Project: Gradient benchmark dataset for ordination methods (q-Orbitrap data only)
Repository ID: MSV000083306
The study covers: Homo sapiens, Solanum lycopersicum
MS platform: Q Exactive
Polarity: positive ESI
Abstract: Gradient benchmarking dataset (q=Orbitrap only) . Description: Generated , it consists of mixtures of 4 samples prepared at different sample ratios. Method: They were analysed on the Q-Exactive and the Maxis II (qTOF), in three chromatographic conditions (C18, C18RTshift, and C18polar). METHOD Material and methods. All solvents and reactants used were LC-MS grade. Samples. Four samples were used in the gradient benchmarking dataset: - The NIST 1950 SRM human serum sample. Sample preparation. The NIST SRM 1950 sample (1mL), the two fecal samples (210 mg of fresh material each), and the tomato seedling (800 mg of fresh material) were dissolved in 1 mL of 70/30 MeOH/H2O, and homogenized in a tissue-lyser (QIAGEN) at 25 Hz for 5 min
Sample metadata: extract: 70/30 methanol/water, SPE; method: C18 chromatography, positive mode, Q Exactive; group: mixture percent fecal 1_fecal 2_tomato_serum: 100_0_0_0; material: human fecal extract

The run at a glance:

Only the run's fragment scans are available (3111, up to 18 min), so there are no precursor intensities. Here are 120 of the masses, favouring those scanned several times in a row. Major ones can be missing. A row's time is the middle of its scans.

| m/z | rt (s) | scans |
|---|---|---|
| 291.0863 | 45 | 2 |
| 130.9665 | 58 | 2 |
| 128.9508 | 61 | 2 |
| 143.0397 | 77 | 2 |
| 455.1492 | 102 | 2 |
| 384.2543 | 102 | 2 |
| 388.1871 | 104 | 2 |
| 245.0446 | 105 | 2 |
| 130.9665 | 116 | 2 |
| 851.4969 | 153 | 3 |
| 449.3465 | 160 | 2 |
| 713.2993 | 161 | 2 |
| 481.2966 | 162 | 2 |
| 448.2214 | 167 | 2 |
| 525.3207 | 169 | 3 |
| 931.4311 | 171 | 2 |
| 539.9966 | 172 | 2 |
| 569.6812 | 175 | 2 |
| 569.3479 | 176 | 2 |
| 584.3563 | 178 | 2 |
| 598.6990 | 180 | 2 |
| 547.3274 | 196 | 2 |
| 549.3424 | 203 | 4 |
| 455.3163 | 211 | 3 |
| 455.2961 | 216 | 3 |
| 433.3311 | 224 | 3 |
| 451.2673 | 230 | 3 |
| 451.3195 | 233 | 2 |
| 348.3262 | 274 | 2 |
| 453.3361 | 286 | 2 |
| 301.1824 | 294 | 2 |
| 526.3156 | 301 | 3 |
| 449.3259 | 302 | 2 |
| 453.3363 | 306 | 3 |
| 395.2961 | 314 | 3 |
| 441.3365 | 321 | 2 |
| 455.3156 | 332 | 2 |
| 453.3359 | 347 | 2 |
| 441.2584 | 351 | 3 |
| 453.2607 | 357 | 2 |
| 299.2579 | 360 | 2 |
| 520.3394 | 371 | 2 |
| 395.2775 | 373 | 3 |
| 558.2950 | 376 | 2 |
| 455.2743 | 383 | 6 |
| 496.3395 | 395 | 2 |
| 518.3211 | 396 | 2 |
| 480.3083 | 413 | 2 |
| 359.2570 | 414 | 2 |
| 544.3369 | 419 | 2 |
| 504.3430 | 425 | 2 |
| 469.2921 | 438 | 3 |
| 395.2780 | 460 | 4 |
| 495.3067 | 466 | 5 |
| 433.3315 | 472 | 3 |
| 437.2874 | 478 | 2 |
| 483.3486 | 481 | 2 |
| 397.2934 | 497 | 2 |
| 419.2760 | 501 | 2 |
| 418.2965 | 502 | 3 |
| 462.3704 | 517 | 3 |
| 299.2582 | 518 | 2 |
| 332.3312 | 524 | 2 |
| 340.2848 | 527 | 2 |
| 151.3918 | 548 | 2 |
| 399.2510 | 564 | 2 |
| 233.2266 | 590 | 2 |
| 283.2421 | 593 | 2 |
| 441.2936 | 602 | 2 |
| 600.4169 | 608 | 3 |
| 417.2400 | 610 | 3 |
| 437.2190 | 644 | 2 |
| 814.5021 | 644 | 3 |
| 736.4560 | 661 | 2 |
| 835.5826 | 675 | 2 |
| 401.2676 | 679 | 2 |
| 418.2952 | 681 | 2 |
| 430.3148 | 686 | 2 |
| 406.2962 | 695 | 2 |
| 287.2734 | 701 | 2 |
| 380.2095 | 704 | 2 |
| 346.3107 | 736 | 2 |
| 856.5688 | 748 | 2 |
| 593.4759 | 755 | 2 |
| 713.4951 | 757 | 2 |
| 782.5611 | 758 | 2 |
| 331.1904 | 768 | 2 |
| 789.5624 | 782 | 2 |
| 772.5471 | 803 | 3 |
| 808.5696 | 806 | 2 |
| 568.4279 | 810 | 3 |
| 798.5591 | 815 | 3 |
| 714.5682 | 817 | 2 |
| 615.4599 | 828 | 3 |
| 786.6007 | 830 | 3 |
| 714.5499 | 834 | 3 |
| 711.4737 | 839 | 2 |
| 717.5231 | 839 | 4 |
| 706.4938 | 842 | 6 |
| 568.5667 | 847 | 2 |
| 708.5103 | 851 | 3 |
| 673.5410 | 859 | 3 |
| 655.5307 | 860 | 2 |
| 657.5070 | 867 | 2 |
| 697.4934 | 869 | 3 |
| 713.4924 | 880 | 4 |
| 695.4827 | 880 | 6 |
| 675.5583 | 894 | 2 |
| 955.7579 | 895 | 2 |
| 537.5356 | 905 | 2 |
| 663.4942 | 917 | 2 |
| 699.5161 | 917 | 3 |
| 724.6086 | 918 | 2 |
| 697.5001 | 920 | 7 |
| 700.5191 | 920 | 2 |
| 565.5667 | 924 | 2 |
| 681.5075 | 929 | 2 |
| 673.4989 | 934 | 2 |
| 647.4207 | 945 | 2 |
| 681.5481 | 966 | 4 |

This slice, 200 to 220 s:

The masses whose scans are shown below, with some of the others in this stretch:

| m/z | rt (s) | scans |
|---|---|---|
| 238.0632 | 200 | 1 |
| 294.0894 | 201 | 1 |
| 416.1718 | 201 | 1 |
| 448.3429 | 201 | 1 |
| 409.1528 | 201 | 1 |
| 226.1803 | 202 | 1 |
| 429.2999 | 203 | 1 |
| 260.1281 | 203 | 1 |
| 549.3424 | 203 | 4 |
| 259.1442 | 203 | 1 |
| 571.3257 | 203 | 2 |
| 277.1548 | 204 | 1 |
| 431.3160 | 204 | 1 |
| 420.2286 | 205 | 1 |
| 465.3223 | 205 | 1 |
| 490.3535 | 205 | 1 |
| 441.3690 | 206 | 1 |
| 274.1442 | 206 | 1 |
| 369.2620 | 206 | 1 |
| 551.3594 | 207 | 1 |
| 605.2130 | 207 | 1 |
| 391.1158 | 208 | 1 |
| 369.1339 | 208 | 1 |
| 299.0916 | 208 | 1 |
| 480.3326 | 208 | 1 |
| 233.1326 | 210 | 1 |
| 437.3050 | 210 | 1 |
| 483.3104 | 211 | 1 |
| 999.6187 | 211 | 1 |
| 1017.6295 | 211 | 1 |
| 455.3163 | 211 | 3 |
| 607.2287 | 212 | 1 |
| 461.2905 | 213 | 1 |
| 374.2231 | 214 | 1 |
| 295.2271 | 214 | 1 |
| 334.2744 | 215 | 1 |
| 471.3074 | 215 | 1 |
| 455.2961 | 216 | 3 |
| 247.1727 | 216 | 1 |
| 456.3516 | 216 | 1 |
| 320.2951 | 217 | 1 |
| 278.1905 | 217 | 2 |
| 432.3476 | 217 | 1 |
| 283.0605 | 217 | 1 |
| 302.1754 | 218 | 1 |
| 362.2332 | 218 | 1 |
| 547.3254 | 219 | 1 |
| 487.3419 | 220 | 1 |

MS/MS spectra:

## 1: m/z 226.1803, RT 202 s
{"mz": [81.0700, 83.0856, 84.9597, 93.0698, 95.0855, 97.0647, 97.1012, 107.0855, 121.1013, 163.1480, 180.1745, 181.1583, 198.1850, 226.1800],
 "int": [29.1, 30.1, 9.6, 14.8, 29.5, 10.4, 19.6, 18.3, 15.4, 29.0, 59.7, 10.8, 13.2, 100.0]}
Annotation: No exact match. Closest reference: Brassylic acid, O=C(O)CCCCCCCCCCCC(=O)O ([M+H-H2O]+ 227.1642), shifted by -0.9840 (+HN -O). Ion formula C13H24NO2+. The link is tentative.
Annotated peaks:
  226.1800: C13H24NO2+ (precursor)
  181.1583: C12H21O+ (CH3NO lost)
  180.1745: C12H22N+ (CH2O2 lost)
  163.1480: C12H19+ (CH5NO2 lost)
  107.0855: C8H11+
  97.1012: C7H13+
  97.0647: C6H9O+
  95.0855: C7H11+
  93.0698: C7H9+
  83.0856: C6H11+
  81.0700: C6H9+

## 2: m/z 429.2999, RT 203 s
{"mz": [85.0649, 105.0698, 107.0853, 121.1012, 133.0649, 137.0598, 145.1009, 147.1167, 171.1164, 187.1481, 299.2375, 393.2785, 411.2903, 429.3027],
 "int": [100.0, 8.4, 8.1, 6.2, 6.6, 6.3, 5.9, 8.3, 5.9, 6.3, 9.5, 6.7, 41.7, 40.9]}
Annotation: Composition C27H41O4+; not identified further.
Annotated peaks:
  429.3027: C27H41O4+ (precursor)
  411.2903: C27H39O3+ (H2O lost)
  393.2785: C27H37O2+ (2 H2O lost)
  299.2375: C21H31O+
  187.1481: C14H19+
  171.1164: C13H15+
  147.1167: C11H15+
  145.1009: C11H13+
  137.0598: C8H9O2+
  133.0649: C9H9O+
  107.0853: C8H11+
  105.0698: C8H9+
  85.0649: C5H9O+

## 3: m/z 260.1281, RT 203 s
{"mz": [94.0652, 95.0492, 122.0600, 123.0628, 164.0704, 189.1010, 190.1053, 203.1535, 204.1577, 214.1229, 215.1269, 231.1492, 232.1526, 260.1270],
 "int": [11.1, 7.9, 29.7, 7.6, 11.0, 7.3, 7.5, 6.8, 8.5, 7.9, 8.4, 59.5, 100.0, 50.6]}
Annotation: Composition C15H18NO3+; not identified further. This ion alone may not settle the call.

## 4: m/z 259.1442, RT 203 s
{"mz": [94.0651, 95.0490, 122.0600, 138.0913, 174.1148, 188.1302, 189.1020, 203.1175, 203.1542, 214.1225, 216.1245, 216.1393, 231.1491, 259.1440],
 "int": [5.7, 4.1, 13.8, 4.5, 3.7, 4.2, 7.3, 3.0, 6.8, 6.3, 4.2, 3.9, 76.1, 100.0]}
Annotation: Composition C15H19N2O2+; not identified further.
Annotated peaks:
  259.1440: C15H19N2O2+ (precursor)
  231.1491: C14H19N2O+ (CO lost)
  214.1225: C14H16NO+ (CH3NO lost)
  203.1542: C13H19N2+ (C2O2 lost)
  203.1175: C12H15N2O+ (C3H4O lost)
  189.1020: C11H13N2O+ (C4H6O lost)
  138.0913: C8H12NO+
  122.0600: C7H8NO+
  95.0490: C6H7O+
  94.0651: C6H8N+

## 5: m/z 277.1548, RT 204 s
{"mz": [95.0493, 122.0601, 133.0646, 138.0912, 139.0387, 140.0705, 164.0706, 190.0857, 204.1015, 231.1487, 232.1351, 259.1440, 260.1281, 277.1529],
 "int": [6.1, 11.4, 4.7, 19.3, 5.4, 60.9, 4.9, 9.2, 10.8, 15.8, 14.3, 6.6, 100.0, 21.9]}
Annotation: Composition C15H21N2O3+; not identified further.
Annotated peaks:
  277.1529: C15H21N2O3+ (precursor)
  260.1281: C15H18NO3+ (NH3 lost)
  259.1440: C15H19N2O2+ (H2O lost)
  231.1487: C14H19N2O+ (CH2O2 lost)
  204.1015: C12H14NO2+ (C3H7NO lost)
  190.0857: C11H12NO2+ (C4H9NO lost)
  164.0706: C9H10NO2+
  140.0705: C7H10NO2+
  139.0387: C7H7O3+
  138.0912: C8H12NO+
  133.0646: C9H9O+
  122.0601: C7H8NO+
  95.0493: C6H7O+

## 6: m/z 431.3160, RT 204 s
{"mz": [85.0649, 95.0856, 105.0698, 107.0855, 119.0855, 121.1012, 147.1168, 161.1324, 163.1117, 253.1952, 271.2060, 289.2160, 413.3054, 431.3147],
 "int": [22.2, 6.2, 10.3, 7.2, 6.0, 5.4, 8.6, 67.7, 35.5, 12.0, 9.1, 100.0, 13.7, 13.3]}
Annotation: Composition C27H43O4+; not identified further.
Annotated peaks:
  431.3147: C27H43O4+ (precursor)
  413.3054: C27H41O3+ (H2O lost)
  289.2160: C19H29O2+
  271.2060: C19H27O+
  253.1952: C19H25+
  163.1117: C11H15O+
  161.1324: C12H17+
  147.1168: C11H15+
  119.0855: C9H11+
  107.0855: C8H11+
  105.0698: C8H9+
  95.0856: C7H11+
  85.0649: C5H9O+

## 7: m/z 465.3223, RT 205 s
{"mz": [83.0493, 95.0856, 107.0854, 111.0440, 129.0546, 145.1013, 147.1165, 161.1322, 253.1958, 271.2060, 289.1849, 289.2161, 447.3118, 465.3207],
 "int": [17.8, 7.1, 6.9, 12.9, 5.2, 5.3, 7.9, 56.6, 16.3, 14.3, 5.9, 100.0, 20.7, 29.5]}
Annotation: Losses from the precursor: H2O to 447.3118. Formula candidates: C27H45O6+, score 0.73; C28H41N4O2+, score 0.27. If C27H45O6+: fragment formulas: 447.3118 C27H43O5+, 289.2161 C19H29O2+, 271.2060 C19H27O+, 253.1958 C19H25+, 161.1322 C12H17+, 147.1165 C11H15+, 145.1013 C11H13+, 129.0546 C6H9O3+, 111.0440 C6H7O2+, 107.0854 C8H11+, 95.0856 C7H11+, 83.0493 C5H7O+. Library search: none.

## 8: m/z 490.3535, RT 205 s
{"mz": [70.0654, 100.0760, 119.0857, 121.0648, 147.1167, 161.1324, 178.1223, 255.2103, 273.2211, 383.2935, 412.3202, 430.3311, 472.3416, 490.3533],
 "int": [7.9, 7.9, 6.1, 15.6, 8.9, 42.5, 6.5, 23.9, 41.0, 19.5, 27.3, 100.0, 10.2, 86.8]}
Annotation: Composition C29H48NO5+; not identified further. Class: Steroids and steroid derivatives.
Annotated peaks:
  490.3533: C29H48NO5+ (precursor)
  472.3416: C29H46NO4+ (H2O lost)
  430.3311: C27H44NO3+ (C2H4O2 lost)
  412.3202: C27H42NO2+ (C2H6O3 lost)
  383.2935: C26H39O2+
  273.2211: C19H29O+
  255.2103: C19H27+
  178.1223: C11H16NO+
  161.1324: C12H17+
  147.1167: C11H15+
  121.0648: C8H9O+
  119.0857: C9H11+
  100.0760: C5H10NO+
  70.0654: C4H8N+

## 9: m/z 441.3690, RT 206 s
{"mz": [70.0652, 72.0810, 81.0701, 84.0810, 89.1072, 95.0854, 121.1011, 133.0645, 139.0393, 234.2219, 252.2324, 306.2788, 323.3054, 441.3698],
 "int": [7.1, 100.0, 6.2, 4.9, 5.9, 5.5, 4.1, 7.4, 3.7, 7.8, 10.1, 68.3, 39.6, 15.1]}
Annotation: C25H49N2O4+; most likely C25H48N2O4 as [M+H]+. No structure assigned.
Annotated peaks:
  441.3698: C25H49N2O4+ (precursor)
  323.3054: C20H39N2O+
  306.2788: C20H36NO+
  252.2324: C16H30NO+
  234.2219: C16H28N+
  133.0645: C9H9O+
  95.0854: C7H11+
  89.1072: C4H13N2+
  84.0810: C5H10N+
  81.0701: C6H9+
  72.0810: C4H10N+
  70.0652: C4H8N+

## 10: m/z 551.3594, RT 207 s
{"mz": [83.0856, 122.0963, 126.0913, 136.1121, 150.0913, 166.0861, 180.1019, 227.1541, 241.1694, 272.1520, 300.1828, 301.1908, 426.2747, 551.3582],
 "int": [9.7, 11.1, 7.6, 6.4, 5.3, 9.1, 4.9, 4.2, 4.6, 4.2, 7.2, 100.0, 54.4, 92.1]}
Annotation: Best ion formula, uncertain: C32H47N4O4+.
Annotated peaks:
  551.3582: C32H47N4O4+ (precursor)
  426.2747: C25H36N3O3+
  301.1908: C18H25N2O2+
  241.1694: C16H21N2+
  227.1541: C15H19N2+
  180.1019: C10H14NO2+
  166.0861: C9H12NO2+
  150.0913: C9H12NO+
  136.1121: C9H14N+
  126.0913: C7H12NO+
  122.0963: C8H12N+
  83.0856: C6H11+

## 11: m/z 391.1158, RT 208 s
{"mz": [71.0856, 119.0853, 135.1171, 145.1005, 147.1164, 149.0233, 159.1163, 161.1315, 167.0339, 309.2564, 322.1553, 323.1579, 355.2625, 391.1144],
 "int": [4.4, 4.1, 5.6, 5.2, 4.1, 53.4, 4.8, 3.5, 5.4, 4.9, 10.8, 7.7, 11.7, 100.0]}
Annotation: Composition C21H20NaO6+; not identified further.
Annotated peaks:
  391.1144: C21H20NaO6+ (precursor)
  167.0339: C8H7O4+
  159.1163: C12H15+
  149.0233: C8H5O3+
  147.1164: C11H15+
  145.1005: C11H13+
  119.0853: C9H11+
  71.0856: C5H11+

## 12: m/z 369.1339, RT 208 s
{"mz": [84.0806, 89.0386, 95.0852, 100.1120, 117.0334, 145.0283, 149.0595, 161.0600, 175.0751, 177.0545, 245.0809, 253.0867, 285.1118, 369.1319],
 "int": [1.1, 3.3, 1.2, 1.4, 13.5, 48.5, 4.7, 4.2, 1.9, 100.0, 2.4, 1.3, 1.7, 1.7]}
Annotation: C21H20O6, seen as [M+H]+. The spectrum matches curcumin, COc1cc(C=CC(=O)CC(=O)C=Cc2ccc(O)c(OC)c2)ccc1O (MSI level 2). Class: Phenylpropanoids and polyketides / Diarylheptanoids.
Annotated peaks:
  369.1319: C21H21O6+ (precursor)
  177.0545: C10H9O3+ feruloyl acylium
  161.0600: C10H9O2+
  149.0595: C9H9O2+ from *C=Cc1ccc(O)c(OC)c1
  145.0283: C9H5O2+
  117.0334: C8H5O+
  89.0386: C7H5+

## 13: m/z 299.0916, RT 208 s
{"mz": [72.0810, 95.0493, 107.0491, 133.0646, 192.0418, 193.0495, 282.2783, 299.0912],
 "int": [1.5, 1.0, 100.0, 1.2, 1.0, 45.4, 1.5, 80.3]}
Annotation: C17H15O5+; most likely C17H14O5 as [M+H]+. No structure assigned. Class: Benzopyrans.
Annotated peaks:
  299.0912: C17H15O5+ (precursor)
  193.0495: C10H9O4+
  107.0491: C7H7O+

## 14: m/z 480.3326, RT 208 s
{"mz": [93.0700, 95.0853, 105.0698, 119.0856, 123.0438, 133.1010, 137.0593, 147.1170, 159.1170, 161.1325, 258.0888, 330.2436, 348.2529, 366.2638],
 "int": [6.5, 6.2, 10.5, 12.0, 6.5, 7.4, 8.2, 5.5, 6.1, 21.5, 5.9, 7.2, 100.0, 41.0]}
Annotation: Best ion formula, uncertain: C27H46NO6+.
Annotated peaks:
  366.2638: C21H36NO4+
  348.2529: C21H34NO3+
  330.2436: C21H32NO2+
  161.1325: C12H17+
  159.1170: C12H15+
  147.1170: C11H15+
  137.0593: C8H9O2+
  123.0438: C7H7O2+
  119.0856: C9H11+
  105.0698: C8H9+
  95.0853: C7H11+
  93.0700: C7H9+

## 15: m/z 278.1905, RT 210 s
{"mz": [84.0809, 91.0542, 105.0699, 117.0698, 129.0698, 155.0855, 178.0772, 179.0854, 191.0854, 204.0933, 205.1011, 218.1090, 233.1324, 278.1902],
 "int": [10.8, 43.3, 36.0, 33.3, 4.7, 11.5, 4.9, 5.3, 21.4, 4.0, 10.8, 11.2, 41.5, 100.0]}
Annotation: C20H23N, seen as [M+H]+. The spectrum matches Amitriptyline, CN(C)CCC=C1c2ccccc2CCc2ccccc21 (MSI level 2). Belongs to Benzenoids / Dibenzocycloheptenes.
Annotated peaks:
  278.1902: C20H24N+ (precursor)
  233.1324: C18H17+ (C2H7N lost)
  218.1090: C17H14+•
  205.1011: C16H13+ from *C=C1c2ccccc2CCc2ccccc21
  191.0854: C15H11+ (C5H13N lost)
  179.0854: C14H11+ (C6H13N lost)
  178.0772: C14H10+•
  155.0855: C12H11+
  129.0698: C10H9+
  117.0698: C9H9+
  105.0699: C8H9+
  91.0542: C7H7+ benzyl/tropylium
  84.0809: C5H10N+

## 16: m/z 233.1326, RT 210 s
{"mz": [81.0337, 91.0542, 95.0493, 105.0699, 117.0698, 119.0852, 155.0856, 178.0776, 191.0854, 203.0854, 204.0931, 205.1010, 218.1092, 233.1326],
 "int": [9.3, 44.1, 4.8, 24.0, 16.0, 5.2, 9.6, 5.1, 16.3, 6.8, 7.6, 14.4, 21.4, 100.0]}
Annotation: Composition C18H17+; not identified further.
Annotated peaks:
  233.1326: C18H17+ (precursor)
  218.1092: C17H14+•
  205.1010: C16H13+ (C2H4 lost)
  204.0931: C16H12+•
  203.0854: C16H11+ (C2H6 lost)
  191.0854: C15H11+ (C3H6 lost)
  178.0776: C14H10+•
  155.0856: C12H11+ (C6H6 lost)
  119.0852: C9H11+
  117.0698: C9H9+
  105.0699: C8H9+
  91.0542: C7H7+

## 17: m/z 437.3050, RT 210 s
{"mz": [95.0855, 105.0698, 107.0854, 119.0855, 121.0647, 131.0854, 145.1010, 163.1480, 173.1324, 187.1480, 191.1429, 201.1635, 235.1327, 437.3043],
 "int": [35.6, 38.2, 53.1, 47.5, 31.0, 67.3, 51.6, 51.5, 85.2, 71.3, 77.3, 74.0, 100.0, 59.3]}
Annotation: Composition C29H41O3+; not identified further.
Annotated peaks:
  437.3043: C29H41O3+ (precursor)
  235.1327: C14H19O3+
  201.1635: C15H21+
  191.1429: C13H19O+
  187.1480: C14H19+
  173.1324: C13H17+
  163.1480: C12H19+
  145.1010: C11H13+
  131.0854: C10H11+
  121.0647: C8H9O+
  119.0855: C9H11+
  107.0854: C8H11+
  105.0698: C8H9+
  95.0855: C7H11+

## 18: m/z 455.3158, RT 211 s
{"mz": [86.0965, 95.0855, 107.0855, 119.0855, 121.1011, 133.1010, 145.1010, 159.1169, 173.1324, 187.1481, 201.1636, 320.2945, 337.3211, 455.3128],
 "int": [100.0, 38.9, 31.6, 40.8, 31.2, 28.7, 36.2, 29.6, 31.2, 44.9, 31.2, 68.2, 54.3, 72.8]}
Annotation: By mass alone: 173.1324 C13H17+, 159.1169 C12H15+, 145.1010 C11H13+, 119.0855 C9H11+, 107.0855 C8H11+, 95.0855 C7H11+, 86.0965 C5H12N+. No confident formula. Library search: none.

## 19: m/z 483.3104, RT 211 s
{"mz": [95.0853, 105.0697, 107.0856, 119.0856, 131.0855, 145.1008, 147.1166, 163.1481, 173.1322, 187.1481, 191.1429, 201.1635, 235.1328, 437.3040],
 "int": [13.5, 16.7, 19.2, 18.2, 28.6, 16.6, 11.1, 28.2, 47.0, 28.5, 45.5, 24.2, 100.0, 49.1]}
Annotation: Composition C30H43O5+; not identified further. Class: Prenol lipids.
Annotated peaks:
  437.3040: C29H41O3+ (CH2O2 lost)
  235.1328: C14H19O3+
  201.1635: C15H21+
  191.1429: C13H19O+
  187.1481: C14H19+
  173.1322: C13H17+
  163.1481: C12H19+
  147.1166: C11H15+
  145.1008: C11H13+
  131.0855: C10H11+
  119.0856: C9H11+
  107.0856: C8H11+
  105.0697: C8H9+
  95.0853: C7H11+

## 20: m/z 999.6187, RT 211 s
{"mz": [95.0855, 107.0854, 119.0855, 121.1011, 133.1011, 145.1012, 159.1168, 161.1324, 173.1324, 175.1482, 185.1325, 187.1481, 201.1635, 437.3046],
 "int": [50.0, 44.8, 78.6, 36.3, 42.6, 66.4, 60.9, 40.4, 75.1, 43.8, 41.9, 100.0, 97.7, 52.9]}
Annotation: By mass alone: 173.1324 C13H17+, 161.1324 C12H17+, 159.1168 C12H15+, 145.1012 C11H13+, 119.0855 C9H11+, 107.0854 C8H11+, 95.0855 C7H11+. No confident formula. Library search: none.

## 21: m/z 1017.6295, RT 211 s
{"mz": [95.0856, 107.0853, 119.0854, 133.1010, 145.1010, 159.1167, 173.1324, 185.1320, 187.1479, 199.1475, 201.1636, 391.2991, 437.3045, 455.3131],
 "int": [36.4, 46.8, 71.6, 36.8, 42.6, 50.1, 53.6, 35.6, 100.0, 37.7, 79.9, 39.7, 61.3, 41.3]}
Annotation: By mass alone: 173.1324 C13H17+, 159.1167 C12H15+, 145.1010 C11H13+, 119.0854 C9H11+, 107.0853 C8H11+, 95.0856 C7H11+. No confident formula. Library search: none.

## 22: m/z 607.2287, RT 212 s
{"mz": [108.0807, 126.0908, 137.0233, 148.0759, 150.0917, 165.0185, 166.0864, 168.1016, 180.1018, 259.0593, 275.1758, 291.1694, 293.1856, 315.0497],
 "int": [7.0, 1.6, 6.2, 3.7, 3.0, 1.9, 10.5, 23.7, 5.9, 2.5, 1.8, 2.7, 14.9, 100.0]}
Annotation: By mass alone: 166.0864 C9H12NO2+, 108.0807 C7H10N+. Formula candidates: C32H35N2O10+, score 0.34. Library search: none.

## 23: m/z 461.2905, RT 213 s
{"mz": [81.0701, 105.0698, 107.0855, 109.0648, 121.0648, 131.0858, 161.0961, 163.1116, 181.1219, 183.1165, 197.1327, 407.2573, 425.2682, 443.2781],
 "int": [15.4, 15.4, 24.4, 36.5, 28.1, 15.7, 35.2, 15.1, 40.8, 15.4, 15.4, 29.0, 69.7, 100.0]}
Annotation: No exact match. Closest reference: (2alpha,3beta,5alpha,8xi,14xi,25S)-2,3-Dihydroxyspirost-9(11)-en-12-one, CC1CCC2(OC1)OC1CC3C4=C(CC(=O)C3(C)C1C2C)C1(C)CC(O)C(O)CC1CC4 ([M+H]+ 445.2949), shifted by +15.9949 (+O). Likely C27H40O6, observed as [M+H]+. The link is tentative.
Annotated peaks:
  443.2781: C27H39O5+ (H2O lost)
  425.2682: C27H37O4+ (2 H2O lost)
  407.2573: C27H35O3+ (3 H2O lost)
  197.1327: C15H17+
  183.1165: C14H15+
  181.1219: C11H17O2+
  163.1116: C11H15O+
  161.0961: C11H13O+
  131.0858: C10H11+
  121.0648: C8H9O+
  109.0648: C7H9O+
  107.0855: C8H11+
  105.0698: C8H9+
  81.0701: C6H9+

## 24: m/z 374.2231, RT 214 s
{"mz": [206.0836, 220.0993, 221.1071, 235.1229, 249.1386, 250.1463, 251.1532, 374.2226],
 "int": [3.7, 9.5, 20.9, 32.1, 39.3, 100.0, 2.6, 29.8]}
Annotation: Formula candidates: C24H28N3O+, score 0.88. The first would be C24H27N3O as [M+H]+. If C24H28N3O+: fragment formulas: 249.1386 C17H17N2+, 235.1229 C16H15N2+, 221.1071 C15H13N2+. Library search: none.

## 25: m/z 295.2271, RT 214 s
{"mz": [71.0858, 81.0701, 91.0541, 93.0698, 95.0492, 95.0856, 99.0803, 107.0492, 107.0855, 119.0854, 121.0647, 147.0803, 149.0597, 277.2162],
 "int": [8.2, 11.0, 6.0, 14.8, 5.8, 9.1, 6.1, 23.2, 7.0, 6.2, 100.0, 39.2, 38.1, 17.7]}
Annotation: Composition C18H31O3+; not identified further.
Annotated peaks:
  277.2162: C18H29O2+ (H2O lost)
  149.0597: C9H9O2+
  147.0803: C10H11O+
  121.0647: C8H9O+
  119.0854: C9H11+
  107.0855: C8H11+
  107.0492: C7H7O+
  99.0803: C6H11O+
  95.0856: C7H11+
  95.0492: C6H7O+
  93.0698: C7H9+
  91.0541: C7H7+
  81.0701: C6H9+
  71.0858: C5H11+

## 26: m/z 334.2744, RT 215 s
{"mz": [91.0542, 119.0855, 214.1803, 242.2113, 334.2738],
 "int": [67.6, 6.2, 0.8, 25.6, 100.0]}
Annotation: C21H36NO2+; most likely C21H36NO2 as [M]+. No structure assigned. Class: Benzene and substituted derivatives.
Annotated peaks:
  334.2738: C21H36NO2+ (precursor)
  242.2113: C14H28NO2+ (C7H8 lost)
  119.0855: C9H11+
  91.0542: C7H7+
Candidates for C21H36NO2 [M]+, with the chance of each:
  0.19 C[N+](C)(CCCCCCCCCCCC(=O)O)Cc1ccccc1 (in silico)
  0.05 benzyl-(2-decoxy-2-oxoethyl)-dimethylazanium, CCCCCCCCCCOC(=O)C[N+](C)(C)Cc1ccccc1
  0.76 not listed

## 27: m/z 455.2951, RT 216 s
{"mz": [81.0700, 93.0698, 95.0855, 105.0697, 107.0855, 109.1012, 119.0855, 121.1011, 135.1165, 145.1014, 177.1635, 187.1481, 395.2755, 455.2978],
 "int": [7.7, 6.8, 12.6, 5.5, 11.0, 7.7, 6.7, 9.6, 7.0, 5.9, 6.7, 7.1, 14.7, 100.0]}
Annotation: By mass alone: 145.1014 C11H13+, 119.0855 C9H11+, 109.1012 C8H13+, 107.0855 C8H11+, 105.0697 C8H9+, 95.0855 C7H11+, 93.0698 C7H9+, 81.0700 C6H9+. Formula candidates: C20H43N2O9+, score 0.11. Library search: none.

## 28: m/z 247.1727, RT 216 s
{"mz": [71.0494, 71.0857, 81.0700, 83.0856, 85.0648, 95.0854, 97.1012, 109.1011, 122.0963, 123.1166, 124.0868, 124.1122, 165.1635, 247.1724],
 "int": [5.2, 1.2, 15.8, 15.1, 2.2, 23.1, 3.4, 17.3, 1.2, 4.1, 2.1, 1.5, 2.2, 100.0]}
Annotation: Ion C13H27O2S+; neutral C13H26O2S, RDBE 1; structure open.
Annotated peaks:
  247.1724: C13H27O2S+ (precursor)
  165.1635: C12H21+
  109.1011: C8H13+
  97.1012: C7H13+
  95.0854: C7H11+
  85.0648: C5H9O+
  83.0856: C6H11+
  81.0700: C6H9+
  71.0857: C5H11+
  71.0494: C4H7O+

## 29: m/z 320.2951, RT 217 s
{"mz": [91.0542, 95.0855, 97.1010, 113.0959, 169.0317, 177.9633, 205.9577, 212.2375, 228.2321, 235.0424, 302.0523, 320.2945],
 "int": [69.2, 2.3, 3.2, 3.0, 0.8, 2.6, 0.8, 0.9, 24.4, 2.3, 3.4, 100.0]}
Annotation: C21H38NO+; most likely C21H38NO as [M]+. No structure assigned. Class: Benzene and substituted derivatives.
Annotated peaks:
  320.2945: C21H38NO+ (precursor)
  228.2321: C14H30NO+ (C7H8 lost)
  113.0959: C7H13O+
  97.1010: C7H13+
  91.0542: C7H7+

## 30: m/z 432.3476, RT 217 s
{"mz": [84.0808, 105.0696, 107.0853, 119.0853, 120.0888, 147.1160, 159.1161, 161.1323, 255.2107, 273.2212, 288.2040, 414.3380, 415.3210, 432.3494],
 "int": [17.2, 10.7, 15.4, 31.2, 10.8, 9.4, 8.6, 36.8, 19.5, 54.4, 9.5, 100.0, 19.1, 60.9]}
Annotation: C27H46NO3+; most likely C27H45NO3 as [M+H]+. No structure assigned. Class: Steroids and steroid derivatives.
Annotated peaks:
  432.3494: C27H46NO3+ (precursor)
  415.3210: C27H43O3+ (NH3 lost)
  273.2212: C19H29O+
  255.2107: C19H27+
  161.1323: C12H17+
  159.1161: C12H15+
  147.1160: C11H15+
  119.0853: C9H11+
  107.0853: C8H11+
  105.0696: C8H9+
  84.0808: C5H10N+
Candidates for C27H45NO3 [M+H]+, with the chance of each:
  0.10 CC1CNC2(OC3CC4C5CCC6CC(O)CCC6(C)C5CCC4(C)C3C2C)C(O)C1
  0.90 not listed

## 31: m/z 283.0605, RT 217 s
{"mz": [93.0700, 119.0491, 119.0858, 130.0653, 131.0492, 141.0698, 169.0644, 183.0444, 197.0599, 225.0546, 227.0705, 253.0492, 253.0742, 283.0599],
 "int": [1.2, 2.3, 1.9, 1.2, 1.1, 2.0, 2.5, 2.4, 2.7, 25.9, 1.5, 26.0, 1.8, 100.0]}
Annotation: C16H11O5+; most likely C16H10O5 as [M+H]+. No structure assigned. Class: Isoflavonoids.
Annotated peaks:
  283.0599: C16H11O5+ (precursor)
  253.0492: C15H9O4+ (CH2O lost)
  227.0705: C14H11O3+ (C2O2 lost)
  225.0546: C14H9O3+ (C2H2O2 lost)
  197.0599: C13H9O2+ (C3H2O3 lost)
  183.0444: C12H7O2+
  169.0644: C12H9O+
  131.0492: C9H7O+
  119.0491: C8H7O+
Candidates for C16H10O5 [M+H]+, with the chance of each:
  0.21 Pseudobaptigenin, O=c1c(-c2ccc3c(c2)OCO3)coc2cc(O)ccc12
  0.06 Dehydromaackiain, Oc1ccc2c(c1)OCc1c-2oc2cc3c(cc12)OCO3
  0.73 not listed

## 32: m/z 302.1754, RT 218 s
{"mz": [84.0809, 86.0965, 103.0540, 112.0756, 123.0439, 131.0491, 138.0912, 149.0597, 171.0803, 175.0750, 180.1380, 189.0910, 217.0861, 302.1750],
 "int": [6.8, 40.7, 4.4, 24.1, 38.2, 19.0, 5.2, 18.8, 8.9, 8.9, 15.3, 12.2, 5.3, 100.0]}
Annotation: C18H24NO3+; most likely C18H23NO3 as [M+H]+. No structure assigned.
Annotated peaks:
  302.1750: C18H24NO3+ (precursor)
  217.0861: C13H13O3+ (C5H11N lost)
  189.0910: C12H13O2+
  180.1380: C11H18NO+
  175.0750: C11H11O2+
  171.0803: C12H11O+
  149.0597: C9H9O2+
  138.0912: C8H12NO+
  131.0491: C9H7O+
  123.0439: C7H7O2+
  112.0756: C6H10NO+
  103.0540: C8H7+
  86.0965: C5H12N+
  84.0809: C5H10N+
Candidates for C18H23NO3 [M+H]+, with the chance of each:
  0.22 O=C(C=CC=CCCc1ccc(O)c(O)c1)N1CCCCC1 (in silico)
  0.78 not listed

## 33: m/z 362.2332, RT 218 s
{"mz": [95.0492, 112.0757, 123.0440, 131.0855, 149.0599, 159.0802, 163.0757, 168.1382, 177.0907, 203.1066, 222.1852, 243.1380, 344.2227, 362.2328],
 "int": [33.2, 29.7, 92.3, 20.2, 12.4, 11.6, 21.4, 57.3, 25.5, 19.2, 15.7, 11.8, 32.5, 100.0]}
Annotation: C21H32NO4+; most likely C21H31NO4 as [M+H]+. No structure assigned.
Annotated peaks:
  362.2328: C21H32NO4+ (precursor)
  344.2227: C21H30NO3+ (H2O lost)
  243.1380: C16H19O2+
  222.1852: C14H24NO+
  203.1066: C13H15O2+
  177.0907: C11H13O2+
  168.1382: C10H18NO+
  163.0757: C10H11O2+
  159.0802: C11H11O+
  149.0599: C9H9O2+
  131.0855: C10H11+
  123.0440: C7H7O2+
  112.0757: C6H10NO+
  95.0492: C6H7O+

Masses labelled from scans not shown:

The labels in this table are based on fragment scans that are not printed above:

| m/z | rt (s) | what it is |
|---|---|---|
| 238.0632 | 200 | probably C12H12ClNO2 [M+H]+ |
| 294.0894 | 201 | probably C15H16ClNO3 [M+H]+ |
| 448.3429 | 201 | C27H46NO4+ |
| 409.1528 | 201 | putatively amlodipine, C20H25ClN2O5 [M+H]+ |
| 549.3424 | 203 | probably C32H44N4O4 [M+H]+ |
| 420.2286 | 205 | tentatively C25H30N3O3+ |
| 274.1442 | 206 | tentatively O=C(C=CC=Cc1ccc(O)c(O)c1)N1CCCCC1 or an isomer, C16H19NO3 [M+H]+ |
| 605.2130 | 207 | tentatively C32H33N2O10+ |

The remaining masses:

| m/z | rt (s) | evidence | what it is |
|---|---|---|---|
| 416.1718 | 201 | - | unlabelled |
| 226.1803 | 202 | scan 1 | C13H24NO2+ |
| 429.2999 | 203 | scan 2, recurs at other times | C27H41O4+ (perhaps background, or a peak's tail) |
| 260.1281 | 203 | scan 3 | probably C15H18NO3+ |
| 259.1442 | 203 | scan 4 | C15H19N2O2+ |
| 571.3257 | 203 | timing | probably [M+Na]+ of the molecule that gives 549.3424 (C32H44N4O4) |
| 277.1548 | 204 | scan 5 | C15H21N2O3+ |
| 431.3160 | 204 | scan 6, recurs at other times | C27H43O4+ (perhaps background, or a peak's tail) |
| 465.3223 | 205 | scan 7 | unlabelled |
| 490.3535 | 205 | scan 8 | C29H48NO5+ |
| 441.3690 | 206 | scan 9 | probably C25H48N2O4 [M+H]+ |
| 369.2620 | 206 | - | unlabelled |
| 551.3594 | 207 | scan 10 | tentatively C32H47N4O4+ |
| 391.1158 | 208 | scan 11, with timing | probably [M+Na]+ of the molecule that gives 369.1339 (putatively curcumin) |
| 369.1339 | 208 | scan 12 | putatively curcumin, C21H20O6 [M+H]+ |
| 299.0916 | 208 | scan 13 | probably C17H14O5 [M+H]+ |
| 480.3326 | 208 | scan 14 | tentatively C27H46NO6+ |
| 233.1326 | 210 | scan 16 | C18H17+ |
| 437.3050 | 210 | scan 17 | C29H41O3+ |
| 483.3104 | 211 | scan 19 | C30H43O5+ |
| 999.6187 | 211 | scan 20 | unlabelled |
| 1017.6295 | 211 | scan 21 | unlabelled |
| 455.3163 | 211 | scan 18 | unlabelled |
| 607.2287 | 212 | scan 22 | unlabelled |
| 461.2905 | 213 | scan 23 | probably C27H40O6 [M+H]+ |
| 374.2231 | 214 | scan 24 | unlabelled |
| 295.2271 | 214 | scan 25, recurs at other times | C18H31O3+ (perhaps background, or a peak's tail) |
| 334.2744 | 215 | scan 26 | probably C21H36NO2 [M]+ |
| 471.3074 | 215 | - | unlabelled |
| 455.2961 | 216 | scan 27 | unlabelled |
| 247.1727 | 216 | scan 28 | C13H27O2S+ |
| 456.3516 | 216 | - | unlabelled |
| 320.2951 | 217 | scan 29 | probably C21H38NO [M]+ |
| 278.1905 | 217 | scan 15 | putatively Amitriptyline, C20H23N [M+H]+ |
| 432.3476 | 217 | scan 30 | probably C27H45NO3 [M+H]+ |
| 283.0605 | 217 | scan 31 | probably C16H10O5 [M+H]+ |
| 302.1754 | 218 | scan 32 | probably C18H23NO3 [M+H]+ |
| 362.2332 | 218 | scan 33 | probably C21H31NO4 [M+H]+ |
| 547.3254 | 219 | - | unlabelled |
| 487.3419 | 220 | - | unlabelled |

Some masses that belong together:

- At 203 s, 2 masses probably come from one molecule, C32H44N4O4: 549.3424 [M+H]+ and 571.3257 [M+Na]+.
- At 208 s, 2 masses probably come from one molecule, putatively curcumin (C21H20O6): 369.1339 [M+H]+ and 391.1158 [M+Na]+.